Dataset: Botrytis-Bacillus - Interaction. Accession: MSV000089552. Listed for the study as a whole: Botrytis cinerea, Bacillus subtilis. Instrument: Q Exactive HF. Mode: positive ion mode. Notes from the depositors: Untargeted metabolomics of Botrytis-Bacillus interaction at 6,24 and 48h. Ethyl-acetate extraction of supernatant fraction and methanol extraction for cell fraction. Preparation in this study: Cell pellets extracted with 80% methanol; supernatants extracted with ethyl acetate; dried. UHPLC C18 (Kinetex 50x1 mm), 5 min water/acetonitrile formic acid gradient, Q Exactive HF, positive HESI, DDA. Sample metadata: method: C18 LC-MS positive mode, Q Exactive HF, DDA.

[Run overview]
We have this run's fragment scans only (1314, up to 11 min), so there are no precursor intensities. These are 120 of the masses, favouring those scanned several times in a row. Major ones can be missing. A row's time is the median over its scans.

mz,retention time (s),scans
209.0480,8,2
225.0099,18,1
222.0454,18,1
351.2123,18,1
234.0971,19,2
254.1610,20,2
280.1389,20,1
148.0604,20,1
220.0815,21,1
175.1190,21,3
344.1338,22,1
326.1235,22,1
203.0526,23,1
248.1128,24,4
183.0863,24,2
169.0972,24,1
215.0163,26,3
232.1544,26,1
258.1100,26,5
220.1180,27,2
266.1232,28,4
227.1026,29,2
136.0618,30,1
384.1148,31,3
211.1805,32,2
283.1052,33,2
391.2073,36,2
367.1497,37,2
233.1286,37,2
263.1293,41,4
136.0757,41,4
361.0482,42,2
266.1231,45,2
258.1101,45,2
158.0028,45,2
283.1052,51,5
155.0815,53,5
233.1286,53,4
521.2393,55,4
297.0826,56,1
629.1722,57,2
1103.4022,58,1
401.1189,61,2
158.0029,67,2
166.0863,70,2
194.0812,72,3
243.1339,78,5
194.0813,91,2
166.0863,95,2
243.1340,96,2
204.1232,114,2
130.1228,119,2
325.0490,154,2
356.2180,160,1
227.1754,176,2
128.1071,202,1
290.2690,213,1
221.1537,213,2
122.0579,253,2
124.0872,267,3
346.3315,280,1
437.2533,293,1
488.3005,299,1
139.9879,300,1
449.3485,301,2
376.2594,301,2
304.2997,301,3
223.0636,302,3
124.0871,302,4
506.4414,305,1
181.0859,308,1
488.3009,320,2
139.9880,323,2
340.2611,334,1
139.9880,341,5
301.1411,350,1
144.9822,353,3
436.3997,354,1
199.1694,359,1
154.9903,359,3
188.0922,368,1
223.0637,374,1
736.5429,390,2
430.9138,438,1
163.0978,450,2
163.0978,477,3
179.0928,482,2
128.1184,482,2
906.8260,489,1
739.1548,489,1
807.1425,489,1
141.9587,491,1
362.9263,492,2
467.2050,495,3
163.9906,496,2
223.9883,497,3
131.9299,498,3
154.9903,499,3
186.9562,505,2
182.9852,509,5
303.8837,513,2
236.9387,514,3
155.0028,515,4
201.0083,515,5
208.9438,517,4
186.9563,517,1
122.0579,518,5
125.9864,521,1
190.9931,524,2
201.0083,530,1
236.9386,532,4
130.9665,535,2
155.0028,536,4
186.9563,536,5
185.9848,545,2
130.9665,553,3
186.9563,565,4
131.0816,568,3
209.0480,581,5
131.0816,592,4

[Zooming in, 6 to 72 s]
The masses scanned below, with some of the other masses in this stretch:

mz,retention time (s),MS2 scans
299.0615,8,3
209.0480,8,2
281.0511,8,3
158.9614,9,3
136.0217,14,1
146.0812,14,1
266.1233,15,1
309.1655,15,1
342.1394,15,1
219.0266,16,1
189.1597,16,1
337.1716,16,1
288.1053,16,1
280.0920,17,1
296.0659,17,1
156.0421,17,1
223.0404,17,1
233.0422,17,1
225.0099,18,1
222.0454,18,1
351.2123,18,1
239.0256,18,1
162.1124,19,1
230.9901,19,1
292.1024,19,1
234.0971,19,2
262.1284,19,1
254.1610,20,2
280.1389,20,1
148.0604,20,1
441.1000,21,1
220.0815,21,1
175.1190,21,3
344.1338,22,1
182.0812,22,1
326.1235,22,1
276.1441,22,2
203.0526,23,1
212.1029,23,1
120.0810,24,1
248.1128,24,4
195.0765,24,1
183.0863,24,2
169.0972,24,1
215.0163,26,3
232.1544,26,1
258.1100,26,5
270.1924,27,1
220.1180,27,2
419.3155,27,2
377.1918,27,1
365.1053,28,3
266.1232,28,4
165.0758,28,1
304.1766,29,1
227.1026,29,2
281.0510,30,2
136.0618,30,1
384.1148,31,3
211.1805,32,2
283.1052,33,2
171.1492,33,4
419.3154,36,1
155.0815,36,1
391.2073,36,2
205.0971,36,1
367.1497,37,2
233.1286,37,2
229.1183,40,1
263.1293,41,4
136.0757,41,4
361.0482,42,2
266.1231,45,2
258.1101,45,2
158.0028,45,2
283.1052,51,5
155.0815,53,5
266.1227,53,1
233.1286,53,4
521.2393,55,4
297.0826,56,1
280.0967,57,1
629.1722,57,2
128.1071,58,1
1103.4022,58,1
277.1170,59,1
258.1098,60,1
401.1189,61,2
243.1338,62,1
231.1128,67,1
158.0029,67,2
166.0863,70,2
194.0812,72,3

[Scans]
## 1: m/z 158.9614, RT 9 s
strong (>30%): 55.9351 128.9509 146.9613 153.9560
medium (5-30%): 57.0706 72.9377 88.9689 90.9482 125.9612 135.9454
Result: Reads as salt cluster ion. (p = 0.80)

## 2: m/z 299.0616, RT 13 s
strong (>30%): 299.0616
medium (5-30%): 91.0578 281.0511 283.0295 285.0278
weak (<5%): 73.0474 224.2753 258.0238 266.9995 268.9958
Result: Reads as metal adduct ion. (p = 0.52)

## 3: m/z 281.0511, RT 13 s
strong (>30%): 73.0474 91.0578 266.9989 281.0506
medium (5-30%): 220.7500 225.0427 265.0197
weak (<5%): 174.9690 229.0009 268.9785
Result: Reads as siloxane background ion. (p = 0.95)

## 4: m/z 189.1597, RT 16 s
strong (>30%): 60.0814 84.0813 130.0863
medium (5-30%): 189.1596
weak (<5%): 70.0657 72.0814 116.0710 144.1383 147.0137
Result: Composition C9H21N2O2+; not identified further. (p = 1.00). Likely class: Carboxylic acids and derivatives.
Assigned peaks:
- 60.0814: C3H10N+
- 84.0813: C5H10N+
- 130.0863: C6H12NO2+
- 189.1596: C9H21N2O2+ (precursor)

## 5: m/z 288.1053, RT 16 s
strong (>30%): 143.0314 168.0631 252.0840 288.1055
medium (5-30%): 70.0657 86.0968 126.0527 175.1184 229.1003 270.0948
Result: Ion C10H19NNaO7+, likely [M+Na]+ of C10H19NO7; structure open. (p = 0.97).
Assigned peaks:
- 70.0657: C4H8N+
- 86.0968: C5H12N+
- 126.0527: C4H9NNaO2+
- 143.0314: C4H8NaO4+
- 168.0631: C6H11NNaO3+
- 270.0948: C10H17NNaO6+
- 288.1055: C10H19NNaO7+ (precursor)
Structure candidates for C10H19NO7 [M+Na]+, most likely first:
- O=CC(NCCCC(=O)O)C(O)C(O)C(O)CO (in silico) 0.11
- COC(=O)C(C)NC(C=O)C(O)C(O)C(O)CO (in silico) 0.04
- not listed 0.85

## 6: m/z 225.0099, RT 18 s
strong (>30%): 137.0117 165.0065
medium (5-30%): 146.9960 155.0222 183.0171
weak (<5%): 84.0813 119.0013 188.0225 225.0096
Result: Ion formula probably C7H10KN2O2S+. (p = 0.85).
Assigned peaks:
- 84.0813: C5H10N+
- 137.0117: C4H6KN2O+
- 146.9960: C5H4KN2O+
- 155.0222: C4H8KN2O2+
- 165.0065: C5H6KN2O2+
- 225.0096: C7H10KN2O2S+ (precursor)

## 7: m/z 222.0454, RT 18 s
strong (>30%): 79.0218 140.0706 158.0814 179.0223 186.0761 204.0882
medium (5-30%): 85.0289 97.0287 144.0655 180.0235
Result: By mass alone: 85.0289 C4H5O2+. No formula scored well. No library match.

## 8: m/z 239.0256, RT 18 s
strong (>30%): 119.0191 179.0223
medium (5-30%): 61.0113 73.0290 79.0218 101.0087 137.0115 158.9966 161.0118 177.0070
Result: No formula scored well. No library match.

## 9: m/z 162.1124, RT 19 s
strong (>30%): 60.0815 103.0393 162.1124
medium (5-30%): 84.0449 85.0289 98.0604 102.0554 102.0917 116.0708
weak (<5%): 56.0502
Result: Composition C7H16NO3+; not identified further. (p = 1.00). Likely class: Organonitrogen compounds.
Assigned peaks:
- 56.0502: C3H6N+
- 60.0815: C3H10N+
- 84.0449: C4H6NO+
- 85.0289: C4H5O2+
- 98.0604: C5H8NO+
- 102.0554: C4H8NO2+
- 102.0917: C5H12NO+
- 103.0393: C4H7O3+
- 116.0708: C5H10NO2+
- 162.1124: C7H16NO3+ (precursor)

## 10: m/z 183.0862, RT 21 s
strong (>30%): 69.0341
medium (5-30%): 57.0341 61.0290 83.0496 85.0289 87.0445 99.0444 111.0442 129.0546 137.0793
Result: Tentative: Mannitol (C6H14O6, [M+H]+), OCC(O)C(O)C(O)C(O)CO, or a close isomer. Compound class: Organic oxygen compounds > Organooxygen compounds.
Assigned peaks:
- 57.0341: C3H5O+
- 61.0290: C2H5O2+
- 69.0341: C4H5O+
- 83.0496: C5H7O+
- 85.0289: C4H5O2+
- 87.0445: C4H7O2+
- 99.0444: C5H7O2+
- 111.0442: C6H7O2+
- 129.0546: C6H9O3+

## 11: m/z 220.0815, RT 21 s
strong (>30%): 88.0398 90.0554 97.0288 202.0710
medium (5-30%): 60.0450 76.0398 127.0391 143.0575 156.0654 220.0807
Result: Composition C8H14NO6+; not identified further. (p = 1.00). Likely class: Carboxylic acids and derivatives.
Assigned peaks:
- 60.0450: C2H6NO+
- 76.0398: C2H6NO2+
- 88.0398: C3H6NO2+
- 90.0554: C3H8NO2+
- 97.0288: C5H5O2+
- 127.0391: C6H7O3+
- 156.0654: C7H10NO3+
- 202.0710: C8H12NO5+
- 220.0807: C8H14NO6+ (precursor)

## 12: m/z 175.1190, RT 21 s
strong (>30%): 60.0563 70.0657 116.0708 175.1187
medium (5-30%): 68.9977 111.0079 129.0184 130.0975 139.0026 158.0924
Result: Tentatively Arginine, NC(N)=NCCCC(N)C(=O)O (C6H14N4O2, [M+H]+). (p = 0.67). Likely class: Carboxylic acids and derivatives.
Assigned peaks:
- 68.9977: C3HO2+
- 70.0657: C4H8N+
- 116.0708: C5H10NO2+
- 130.0975: C5H12N3O+
- 158.0924: C6H12N3O2+
- 175.1187: C6H15N4O2+ (precursor)
Structure candidates for C6H14N4O2 [M+H]+, most likely first:
- Arginine, NC(N)=NCCCC(N)C(=O)O 0.67
- not listed 0.33

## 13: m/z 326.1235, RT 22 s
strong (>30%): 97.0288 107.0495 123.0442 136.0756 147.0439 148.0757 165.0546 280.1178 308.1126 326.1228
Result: Composition C15H20NO7+; not identified further. (p = 1.00). Likely class: Carboxylic acids and derivatives.
Assigned peaks:
- 97.0288: C5H5O2+
- 107.0495: C7H7O+
- 123.0442: C7H7O2+
- 136.0756: C8H10NO+
- 147.0439: C9H7O2+
- 148.0757: C9H10NO+
- 165.0546: C9H9O3+
- 280.1178: C14H18NO5+
- 308.1126: C15H18NO6+
- 326.1228: C15H20NO7+ (precursor)

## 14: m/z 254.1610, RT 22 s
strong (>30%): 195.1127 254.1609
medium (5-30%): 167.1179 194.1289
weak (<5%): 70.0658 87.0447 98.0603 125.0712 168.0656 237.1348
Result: [M+H]+ of C11H19N5O2; a weak lead is Verpacamide A, NC(N)=NCCCC1NC(=O)C2CCCN2C1=O or something close to it. (p = 0.60). Likely class: Carboxylic acids and derivatives.
Assigned peaks:
- 125.0712: C6H9N2O+
- 167.1179: C9H15N2O+
- 194.1289: C10H16N3O+
- 195.1127: C10H15N2O2+
- 237.1348: C11H17N4O2+
- 254.1609: C11H20N5O2+ (precursor)

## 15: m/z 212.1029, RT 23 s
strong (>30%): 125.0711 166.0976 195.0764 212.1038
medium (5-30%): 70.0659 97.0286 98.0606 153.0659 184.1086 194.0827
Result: Ion C9H14N3O3+, likely [M+H]+ of C9H13N3O3; structure open. (p = 0.71). Likely class: Carboxylic acids and derivatives.
Assigned peaks:
- 70.0659: C4H8N+
- 97.0286: C5H5O2+
- 98.0606: C5H8NO+
- 125.0711: C6H9N2O+
- 153.0659: C7H9N2O2+
- 166.0976: C8H12N3O+
- 184.1086: C8H14N3O2+
- 195.0764: C9H11N2O3+
- 212.1038: C9H14N3O3+ (precursor)

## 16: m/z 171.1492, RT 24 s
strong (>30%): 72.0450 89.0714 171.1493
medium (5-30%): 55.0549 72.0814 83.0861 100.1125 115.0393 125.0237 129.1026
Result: [M+H]+ of C9H18N2O; a weak lead is 3-Cyclohexyl-1,1-dimethylurea, CN(C)C(=O)NC1CCCCC1 or something close to it. (p = 0.55).
Assigned peaks:
- 55.0549: C4H7+
- 72.0450: C3H6NO+
- 72.0814: C4H10N+
- 83.0861: C6H11+
- 89.0714: C3H9N2O+
- 100.1125: C6H14N+
- 129.1026: C6H13N2O+
- 171.1493: C9H19N2O+ (precursor)
Structure candidates for C9H18N2O [M+H]+, most likely first:
- 3-Cyclohexyl-1,1-dimethylurea, CN(C)C(=O)NC1CCCCC1 0.32
- not listed 0.68

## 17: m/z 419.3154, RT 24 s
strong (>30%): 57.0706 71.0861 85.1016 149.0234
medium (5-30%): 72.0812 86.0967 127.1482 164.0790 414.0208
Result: Ion C26H43O4+, likely [M+H]+ of C26H42O4; structure open. (p = 0.97). Likely class: Benzene and substituted derivatives.
Assigned peaks:
- 57.0706: C4H9+
- 71.0861: C5H11+
- 85.1016: C6H13+
- 127.1482: C9H19+
- 149.0234: C8H5O3+

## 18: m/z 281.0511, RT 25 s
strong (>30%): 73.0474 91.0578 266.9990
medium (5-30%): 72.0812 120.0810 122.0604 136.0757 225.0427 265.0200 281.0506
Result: Reads as siloxane background ion. (p = 0.95)

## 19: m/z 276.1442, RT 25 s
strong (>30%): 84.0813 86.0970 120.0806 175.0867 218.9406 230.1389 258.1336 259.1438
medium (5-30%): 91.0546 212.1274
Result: Ion C12H22NO6+, likely [M+H]+ of C12H21NO6; structure open. (p = 0.76). Likely class: Carboxylic acids and derivatives.
Assigned peaks:
- 84.0813: C5H10N+
- 86.0970: C5H12N+
- 91.0546: C7H7+
- 120.0806: C8H10N+
- 230.1389: C11H20NO4+
- 258.1336: C12H20NO5+

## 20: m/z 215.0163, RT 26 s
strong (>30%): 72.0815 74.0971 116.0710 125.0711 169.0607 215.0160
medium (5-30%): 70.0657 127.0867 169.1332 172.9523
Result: Reads as inorganic or metal-containing ion. A better scan would help confirm this. (p = 0.78)

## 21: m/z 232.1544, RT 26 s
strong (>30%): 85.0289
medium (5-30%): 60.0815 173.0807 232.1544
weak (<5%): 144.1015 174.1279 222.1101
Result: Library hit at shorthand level: CAR 4:0 | C11H22NO4 | [M]+. The spectrum gives chain length, not branching or attachment site. (acylcarnitine).
Assigned peaks:
- 60.0815: C3H10N+
- 85.0289: C4H5O2+
- 144.1015: C7H14NO2+
- 173.0807: C8H13O4+
- 232.1544: C11H22NO4+ (precursor)

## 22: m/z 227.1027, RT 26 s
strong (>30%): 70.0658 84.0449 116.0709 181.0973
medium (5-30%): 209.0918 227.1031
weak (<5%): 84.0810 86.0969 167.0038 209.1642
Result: PyroGlu-Pro, C10H14N2O4, [M+H]+, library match (level 2). SMILES O=C1CCC(C(=O)N2CCCC2C(=O)O)N1 A positional isomer or stereoisomer could give the same spectrum. Compound class: Organic acids and derivatives / Carboxylic acids and derivatives.
Assigned peaks:
- 70.0658: C4H8N+ pyrrolinium (proline/pyrrolidine immonium)
- 84.0449: C4H6NO+ (*C1CCC(=O)N1)
- 84.0810: C5H10N+
- 86.0969: C5H12N+
- 116.0709: C5H10NO2+
- 181.0973: C9H13N2O2+
- 209.0918: C10H13N2O3+
- 227.1031: C10H15N2O4+ (precursor)

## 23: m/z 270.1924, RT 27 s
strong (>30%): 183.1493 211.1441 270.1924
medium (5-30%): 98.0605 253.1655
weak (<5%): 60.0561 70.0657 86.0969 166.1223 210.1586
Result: Ion C12H24N5O2+, likely [M+H]+ of C12H23N5O2; structure open. (p = 0.98). Likely class: Carboxylic acids and derivatives.
Assigned peaks:
- 86.0969: C5H12N+
- 98.0605: C5H8NO+
- 183.1493: C10H19N2O+
- 211.1441: C11H19N2O2+
- 253.1655: C12H21N4O2+
- 270.1924: C12H24N5O2+ (precursor)
Structure candidates for C12H23N5O2 [M+H]+, most likely first:
- cyclo(L-Leu-Arg), CC(C)CC1NC(=O)C(CCCNC(=N)N)NC1=O 0.44
- CCC(C)C1NC(=O)C(CCCNC(=N)N)NC1=O (in silico) 0.07
- not listed 0.49

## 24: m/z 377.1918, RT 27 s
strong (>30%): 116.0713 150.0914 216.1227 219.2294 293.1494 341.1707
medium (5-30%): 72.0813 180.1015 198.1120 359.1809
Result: Ion C16H29N2O8+, likely [M+H]+ of C16H28N2O8; structure open. (p = 0.96). Likely class: Carboxylic acids and derivatives.
Assigned peaks:
- 72.0813: C4H10N+
- 116.0713: C5H10NO2+
- 150.0914: C9H12NO+
- 180.1015: C10H14NO2+
- 198.1120: C10H16NO3+
- 216.1227: C10H18NO4+
- 293.1494: C15H21N2O4+
- 341.1707: C16H25N2O6+
- 359.1809: C16H27N2O7+
Structure candidates for C16H28N2O8 [M+H]+, most likely first:
- CC(C)C(NCC(=O)C(O)C(O)C(O)CO)C(=O)N1CCCC1C(=O)O (in silico) 0.14
- not listed 0.86

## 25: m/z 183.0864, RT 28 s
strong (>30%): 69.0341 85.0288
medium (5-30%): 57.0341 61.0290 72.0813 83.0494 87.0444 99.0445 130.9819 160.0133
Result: [M+H]+ of C6H14O6; a weak lead is Mannitol, OCC(O)C(O)C(O)C(O)CO or something close to it. (p = 0.68).
Assigned peaks:
- 57.0341: C3H5O+
- 61.0290: C2H5O2+
- 69.0341: C4H5O+
- 83.0494: C5H7O+
- 85.0288: C4H5O2+
- 87.0444: C4H7O2+
- 99.0445: C5H7O2+

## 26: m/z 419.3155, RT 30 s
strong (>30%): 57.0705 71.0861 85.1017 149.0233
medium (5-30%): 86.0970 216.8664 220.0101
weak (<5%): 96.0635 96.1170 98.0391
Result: Ion C26H43O4+, likely [M+H]+ of C26H42O4; structure open. (p = 0.97). Likely class: Benzene and substituted derivatives.
Assigned peaks:
- 57.0705: C4H9+
- 71.0861: C5H11+
- 85.1017: C6H13+
- 149.0233: C8H5O3+

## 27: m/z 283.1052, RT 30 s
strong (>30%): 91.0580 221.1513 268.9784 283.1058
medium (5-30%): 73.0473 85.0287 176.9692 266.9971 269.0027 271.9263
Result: Composition C14H16N2NaO3+; not identified further. This ion alone may not settle the call. Much of the strong signal is not assigned to this ion.

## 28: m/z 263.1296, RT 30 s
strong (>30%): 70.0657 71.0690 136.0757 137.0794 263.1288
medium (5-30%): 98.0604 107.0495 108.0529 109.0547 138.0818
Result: By mass alone: 107.0495 C7H7O+, 70.0657 C4H8N+. Possible markers: 70.0657 (proline immonium). No formula scored well. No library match.

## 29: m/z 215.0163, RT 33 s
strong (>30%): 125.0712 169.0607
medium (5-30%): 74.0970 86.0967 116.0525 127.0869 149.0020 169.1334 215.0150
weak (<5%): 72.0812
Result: No formula scored well. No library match.

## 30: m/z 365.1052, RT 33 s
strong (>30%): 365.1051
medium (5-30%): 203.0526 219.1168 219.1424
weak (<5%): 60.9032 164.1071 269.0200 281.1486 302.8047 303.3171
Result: Ion formula probably C12H22NaO11+.

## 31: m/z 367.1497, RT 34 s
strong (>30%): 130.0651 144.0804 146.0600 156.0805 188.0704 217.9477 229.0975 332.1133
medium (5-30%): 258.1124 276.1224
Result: Tentatively 1-beta-D-Glucopyranosyl-L-tryptophan, NC(Cc1cn(C2OC(CO)C(O)C(O)C2O)c2ccccc12)C(=O)O (C17H22N2O7, [M+H]+). (p = 0.68). Likely class: Nucleoside and nucleotide analogues.
Assigned peaks:
- 130.0651: C9H8N+
- 144.0804: C10H10N+
- 146.0600: C9H8NO+
- 156.0805: C11H10N+
- 188.0704: C11H10NO2+
- 229.0975: C13H13N2O2+
- 258.1124: C15H16NO3+
- 332.1133: C17H18NO6+
Structure candidates for C17H22N2O7 [M+H]+, most likely first:
- 1-beta-D-Glucopyranosyl-L-tryptophan, NC(Cc1cn(C2OC(CO)C(O)C(O)C2O)c2ccccc12)C(=O)O 0.68
- Tryptophan 2-C-mannoside, NC(Cc1c(C2OC(CO)C(O)C(O)C2O)[nH]c2ccccc12)C(=O)O 0.09
- not listed 0.23

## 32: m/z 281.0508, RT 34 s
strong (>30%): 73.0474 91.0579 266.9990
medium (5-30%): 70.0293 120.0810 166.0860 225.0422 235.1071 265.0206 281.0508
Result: Reads as siloxane background ion. (p = 0.95)

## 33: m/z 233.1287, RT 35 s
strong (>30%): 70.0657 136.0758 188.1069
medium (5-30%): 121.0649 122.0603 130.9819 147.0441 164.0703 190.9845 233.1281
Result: Composition C13H17N2O2+; not identified further. (p = 1.00).
Assigned peaks:
- 70.0657: C4H8N+
- 121.0649: C8H9O+
- 122.0603: C7H8NO+
- 136.0758: C8H10NO+
- 147.0441: C9H7O2+
- 164.0703: C9H10NO2+
- 188.1069: C12H14NO+
- 233.1281: C13H17N2O2+ (precursor)

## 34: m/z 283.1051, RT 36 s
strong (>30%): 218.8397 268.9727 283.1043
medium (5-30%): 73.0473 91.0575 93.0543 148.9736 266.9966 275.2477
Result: Composition C14H16N2NaO3+; not identified further. This ion alone may not settle the call. Much of the strong signal is not assigned to this ion.

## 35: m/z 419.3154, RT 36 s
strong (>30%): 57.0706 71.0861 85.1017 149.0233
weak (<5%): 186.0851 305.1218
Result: Ion C26H43O4+, likely [M+H]+ of C26H42O4; structure open. (p = 0.98). Likely class: Benzene and substituted derivatives.
Assigned peaks:
- 57.0706: C4H9+
- 71.0861: C5H11+
- 85.1017: C6H13+
- 149.0233: C8H5O3+

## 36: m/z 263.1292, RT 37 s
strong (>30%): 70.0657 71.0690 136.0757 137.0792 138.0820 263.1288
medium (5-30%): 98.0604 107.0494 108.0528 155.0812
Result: By mass alone: 107.0494 C7H7O+, 98.0604 C5H8NO+, 70.0657 C4H8N+. Possible markers: 70.0657 (proline immonium). No formula scored well. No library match.

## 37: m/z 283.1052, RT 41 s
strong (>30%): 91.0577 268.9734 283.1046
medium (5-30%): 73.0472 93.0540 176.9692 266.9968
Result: Composition C14H16N2NaO3+; not identified further. This ion alone may not settle the call. Much of the strong signal is not assigned to this ion.

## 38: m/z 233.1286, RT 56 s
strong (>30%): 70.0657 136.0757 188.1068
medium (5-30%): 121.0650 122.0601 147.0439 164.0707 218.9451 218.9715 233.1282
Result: Composition C13H17N2O2+; not identified further. (p = 1.00).
Assigned peaks:
- 70.0657: C4H8N+
- 121.0650: C8H9O+
- 122.0601: C7H8NO+
- 136.0757: C8H10NO+
- 147.0439: C9H7O2+
- 164.0707: C9H10NO2+
- 188.1068: C12H14NO+
- 233.1282: C13H17N2O2+ (precursor)

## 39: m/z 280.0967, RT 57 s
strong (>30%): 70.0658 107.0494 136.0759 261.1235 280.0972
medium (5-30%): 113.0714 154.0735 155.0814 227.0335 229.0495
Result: By mass alone: 155.0814 C7H11N2O2+, 113.0714 C5H9N2O+, 107.0494 C7H7O+. No formula scored well. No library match.

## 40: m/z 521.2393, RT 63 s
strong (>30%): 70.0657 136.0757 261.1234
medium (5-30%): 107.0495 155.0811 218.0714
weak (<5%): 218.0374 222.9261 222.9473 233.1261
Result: Composition C28H33N4O6+; not identified further. (p = 1.00). Likely class: Carboxylic acids and derivatives.
Assigned peaks:
- 70.0657: C4H8N+
- 107.0495: C7H7O+
- 136.0757: C8H10NO+
- 155.0811: C7H11N2O2+
- 218.0714: C14H8N3+
- 261.1234: C14H17N2O3+

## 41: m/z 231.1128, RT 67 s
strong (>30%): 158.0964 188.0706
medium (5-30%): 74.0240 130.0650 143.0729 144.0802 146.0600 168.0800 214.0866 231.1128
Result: C13H14N2O2, seen as [M+H]+. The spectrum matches Tetrahydroharman-3-carboxylic acid, CC1NC(C(=O)O)Cc2c1[nH]c1ccccc21 (MSI level 2). Belongs to Alkaloids and derivatives > Harmala alkaloids.
Assigned peaks:
- 74.0240: C2H4NO2+
- 130.0650: C9H8N+ indolylmethyl (quinolinium)
- 144.0802: C10H10N+
- 146.0600: C9H8NO+
- 158.0964: C11H12N+
- 188.0706: C11H10NO2+
- 214.0866: C13H12NO2+
- 231.1128: C13H15N2O2+ (precursor)

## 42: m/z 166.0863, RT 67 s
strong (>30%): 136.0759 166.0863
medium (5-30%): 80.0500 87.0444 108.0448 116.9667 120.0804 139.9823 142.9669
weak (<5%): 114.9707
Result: Ion C9H12NO2+, likely [M+H]+ of C9H11NO2; structure open. (p = 0.70).
Assigned peaks:
- 80.0500: C5H6N+
- 87.0444: C4H7O2+
- 108.0448: C6H6NO+
- 120.0804: C8H10N+
- 136.0759: C8H10NO+
- 166.0863: C9H12NO2+ (precursor)
Structure candidates for C9H11NO2 [M+H]+, most likely first:
- 4-Hydroxy-1-(3-pyridinyl)-1-butanone, O=C(CCCO)c1cccnc1 0.13
- not listed 0.87

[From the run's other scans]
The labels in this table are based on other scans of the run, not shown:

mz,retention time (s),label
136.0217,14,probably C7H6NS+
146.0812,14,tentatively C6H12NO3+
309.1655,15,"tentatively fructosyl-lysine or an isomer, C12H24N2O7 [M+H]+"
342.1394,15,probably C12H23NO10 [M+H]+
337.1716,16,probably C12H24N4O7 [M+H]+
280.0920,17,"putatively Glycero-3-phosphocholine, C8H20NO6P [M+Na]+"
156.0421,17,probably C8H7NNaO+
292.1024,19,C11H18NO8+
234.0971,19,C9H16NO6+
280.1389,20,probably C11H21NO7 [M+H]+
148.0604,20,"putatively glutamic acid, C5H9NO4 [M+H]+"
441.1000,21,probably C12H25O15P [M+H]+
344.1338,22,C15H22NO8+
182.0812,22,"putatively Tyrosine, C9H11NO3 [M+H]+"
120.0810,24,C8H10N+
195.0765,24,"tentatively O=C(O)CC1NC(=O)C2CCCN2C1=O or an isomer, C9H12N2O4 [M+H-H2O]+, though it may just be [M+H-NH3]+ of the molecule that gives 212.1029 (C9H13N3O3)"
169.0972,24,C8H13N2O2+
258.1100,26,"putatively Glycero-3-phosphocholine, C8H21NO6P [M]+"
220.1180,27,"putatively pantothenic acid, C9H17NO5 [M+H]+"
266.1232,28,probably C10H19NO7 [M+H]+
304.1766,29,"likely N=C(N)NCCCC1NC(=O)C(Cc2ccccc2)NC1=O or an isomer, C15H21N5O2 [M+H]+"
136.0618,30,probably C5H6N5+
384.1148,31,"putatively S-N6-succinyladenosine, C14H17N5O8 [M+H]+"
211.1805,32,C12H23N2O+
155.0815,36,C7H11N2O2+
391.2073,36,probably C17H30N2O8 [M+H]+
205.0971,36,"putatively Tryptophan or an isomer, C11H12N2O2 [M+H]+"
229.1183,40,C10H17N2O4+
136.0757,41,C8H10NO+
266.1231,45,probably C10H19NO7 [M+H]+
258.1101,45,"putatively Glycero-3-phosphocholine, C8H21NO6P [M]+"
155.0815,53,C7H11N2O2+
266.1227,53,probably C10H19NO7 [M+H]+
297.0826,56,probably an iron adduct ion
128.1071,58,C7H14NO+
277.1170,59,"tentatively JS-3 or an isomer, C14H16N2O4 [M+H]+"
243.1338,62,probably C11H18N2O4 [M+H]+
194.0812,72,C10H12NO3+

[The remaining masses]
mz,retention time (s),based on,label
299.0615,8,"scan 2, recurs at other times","probably a metal adduct ion (perhaps background, or a peak's tail)"
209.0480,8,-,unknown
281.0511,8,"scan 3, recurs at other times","probably a siloxane background ion (perhaps background, or a peak's tail)"
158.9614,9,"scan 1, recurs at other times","probably a salt cluster ion (perhaps background, or a peak's tail)"
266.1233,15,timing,probably [M+H]+ of the molecule that gives 288.1053 (C10H19NO7)
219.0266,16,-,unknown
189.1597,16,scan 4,C9H21N2O2+
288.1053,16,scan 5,probably C10H19NO7 [M+Na]+
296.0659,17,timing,probably [M+K]+ of the molecule that gives 280.0920 (putatively Glycero-3-phosphocholine)
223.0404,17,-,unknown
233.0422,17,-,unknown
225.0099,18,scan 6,tentatively C7H10KN2O2S+
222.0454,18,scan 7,unknown
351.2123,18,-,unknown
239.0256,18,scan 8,unknown
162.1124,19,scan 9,C7H16NO3+
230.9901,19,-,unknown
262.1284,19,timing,probably [M+H-H2O]+ of the molecule that gives 280.1389 (C11H21NO7)
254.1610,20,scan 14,"tentatively Verpacamide A or an isomer, C11H19N5O2 [M+H]+"
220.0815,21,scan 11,C8H14NO6+
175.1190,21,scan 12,"tentatively Arginine, C6H14N4O2 [M+H]+"
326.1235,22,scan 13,C15H20NO7+
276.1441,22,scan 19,probably C12H21NO6 [M+H]+
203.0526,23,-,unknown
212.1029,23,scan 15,probably C9H13N3O3 [M+H]+
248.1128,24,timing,probably [M+H-H2O]+ of the molecule that gives 266.1232 (C10H19NO7)
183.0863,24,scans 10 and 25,"tentatively Mannitol or an isomer, C6H14O6 [M+H]+"
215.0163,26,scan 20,probably an inorganic or metal-containing ion
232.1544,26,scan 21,"putatively CAR 4:0, C11H22NO4 [M]+"
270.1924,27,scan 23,probably C12H23N5O2 [M+H]+
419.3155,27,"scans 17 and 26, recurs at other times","probably C26H42O4 [M+H]+ (perhaps background, or a peak's tail)"
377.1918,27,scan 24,probably C16H28N2O8 [M+H]+
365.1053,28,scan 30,tentatively C12H22NaO11+
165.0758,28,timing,probably [M+H-H2O]+ of the molecule that gives 183.0863 (tentatively Mannitol or an isomer)
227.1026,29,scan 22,"putatively PyroGlu-Pro, C10H14N2O4 [M+H]+"
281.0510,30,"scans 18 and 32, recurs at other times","probably a siloxane background ion (perhaps background, or a peak's tail)"
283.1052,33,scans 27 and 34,probably C14H16N2NaO3+ (the spectrum may be mixed)
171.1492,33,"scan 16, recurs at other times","tentatively 3-Cyclohexyl-1,1-dimethylurea or an isomer, C9H18N2O [M+H]+ (perhaps background, or a peak's tail)"
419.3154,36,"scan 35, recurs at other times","probably C26H42O4 [M+H]+ (perhaps background, or a peak's tail)"
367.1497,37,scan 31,"tentatively 1-beta-D-Glucopyranosyl-L-tryptophan, C17H22N2O7 [M+H]+"
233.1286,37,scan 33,C13H17N2O2+
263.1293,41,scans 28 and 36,unknown
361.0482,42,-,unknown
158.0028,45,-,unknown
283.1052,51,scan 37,probably C14H16N2NaO3+ (the spectrum may be mixed)
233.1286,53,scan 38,C13H17N2O2+
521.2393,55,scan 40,C28H33N4O6+
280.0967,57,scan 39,unknown
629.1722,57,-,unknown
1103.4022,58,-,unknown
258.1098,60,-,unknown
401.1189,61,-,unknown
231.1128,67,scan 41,"putatively Tetrahydroharman-3-carboxylic acid, C13H14N2O2 [M+H]+"
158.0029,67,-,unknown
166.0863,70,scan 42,probably C9H11NO2 [M+H]+

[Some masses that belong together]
- At 16 s, 2 masses probably come from one molecule, C10H19NO7: 288.1053 [M+Na]+ and 266.1233 [M+H]+.
- At 17 s, 2 masses probably come from one molecule, putatively Glycero-3-phosphocholine (C8H20NO6P): 280.0920 [M+Na]+ and 296.0659 [M+K]+.
- At 20 s, 2 masses probably come from one molecule, C11H21NO7: 280.1389 [M+H]+ and 262.1284 [M+H-H2O]+.
- At 24 s, 2 masses probably come from one molecule, tentatively Mannitol or an isomer (C6H14O6): 183.0863 [M+H]+ and 165.0758 [M+H-H2O]+.
- At 28 s, 2 masses probably come from one molecule, C10H19NO7: 266.1232 [M+H]+ and 248.1128 [M+H-H2O]+.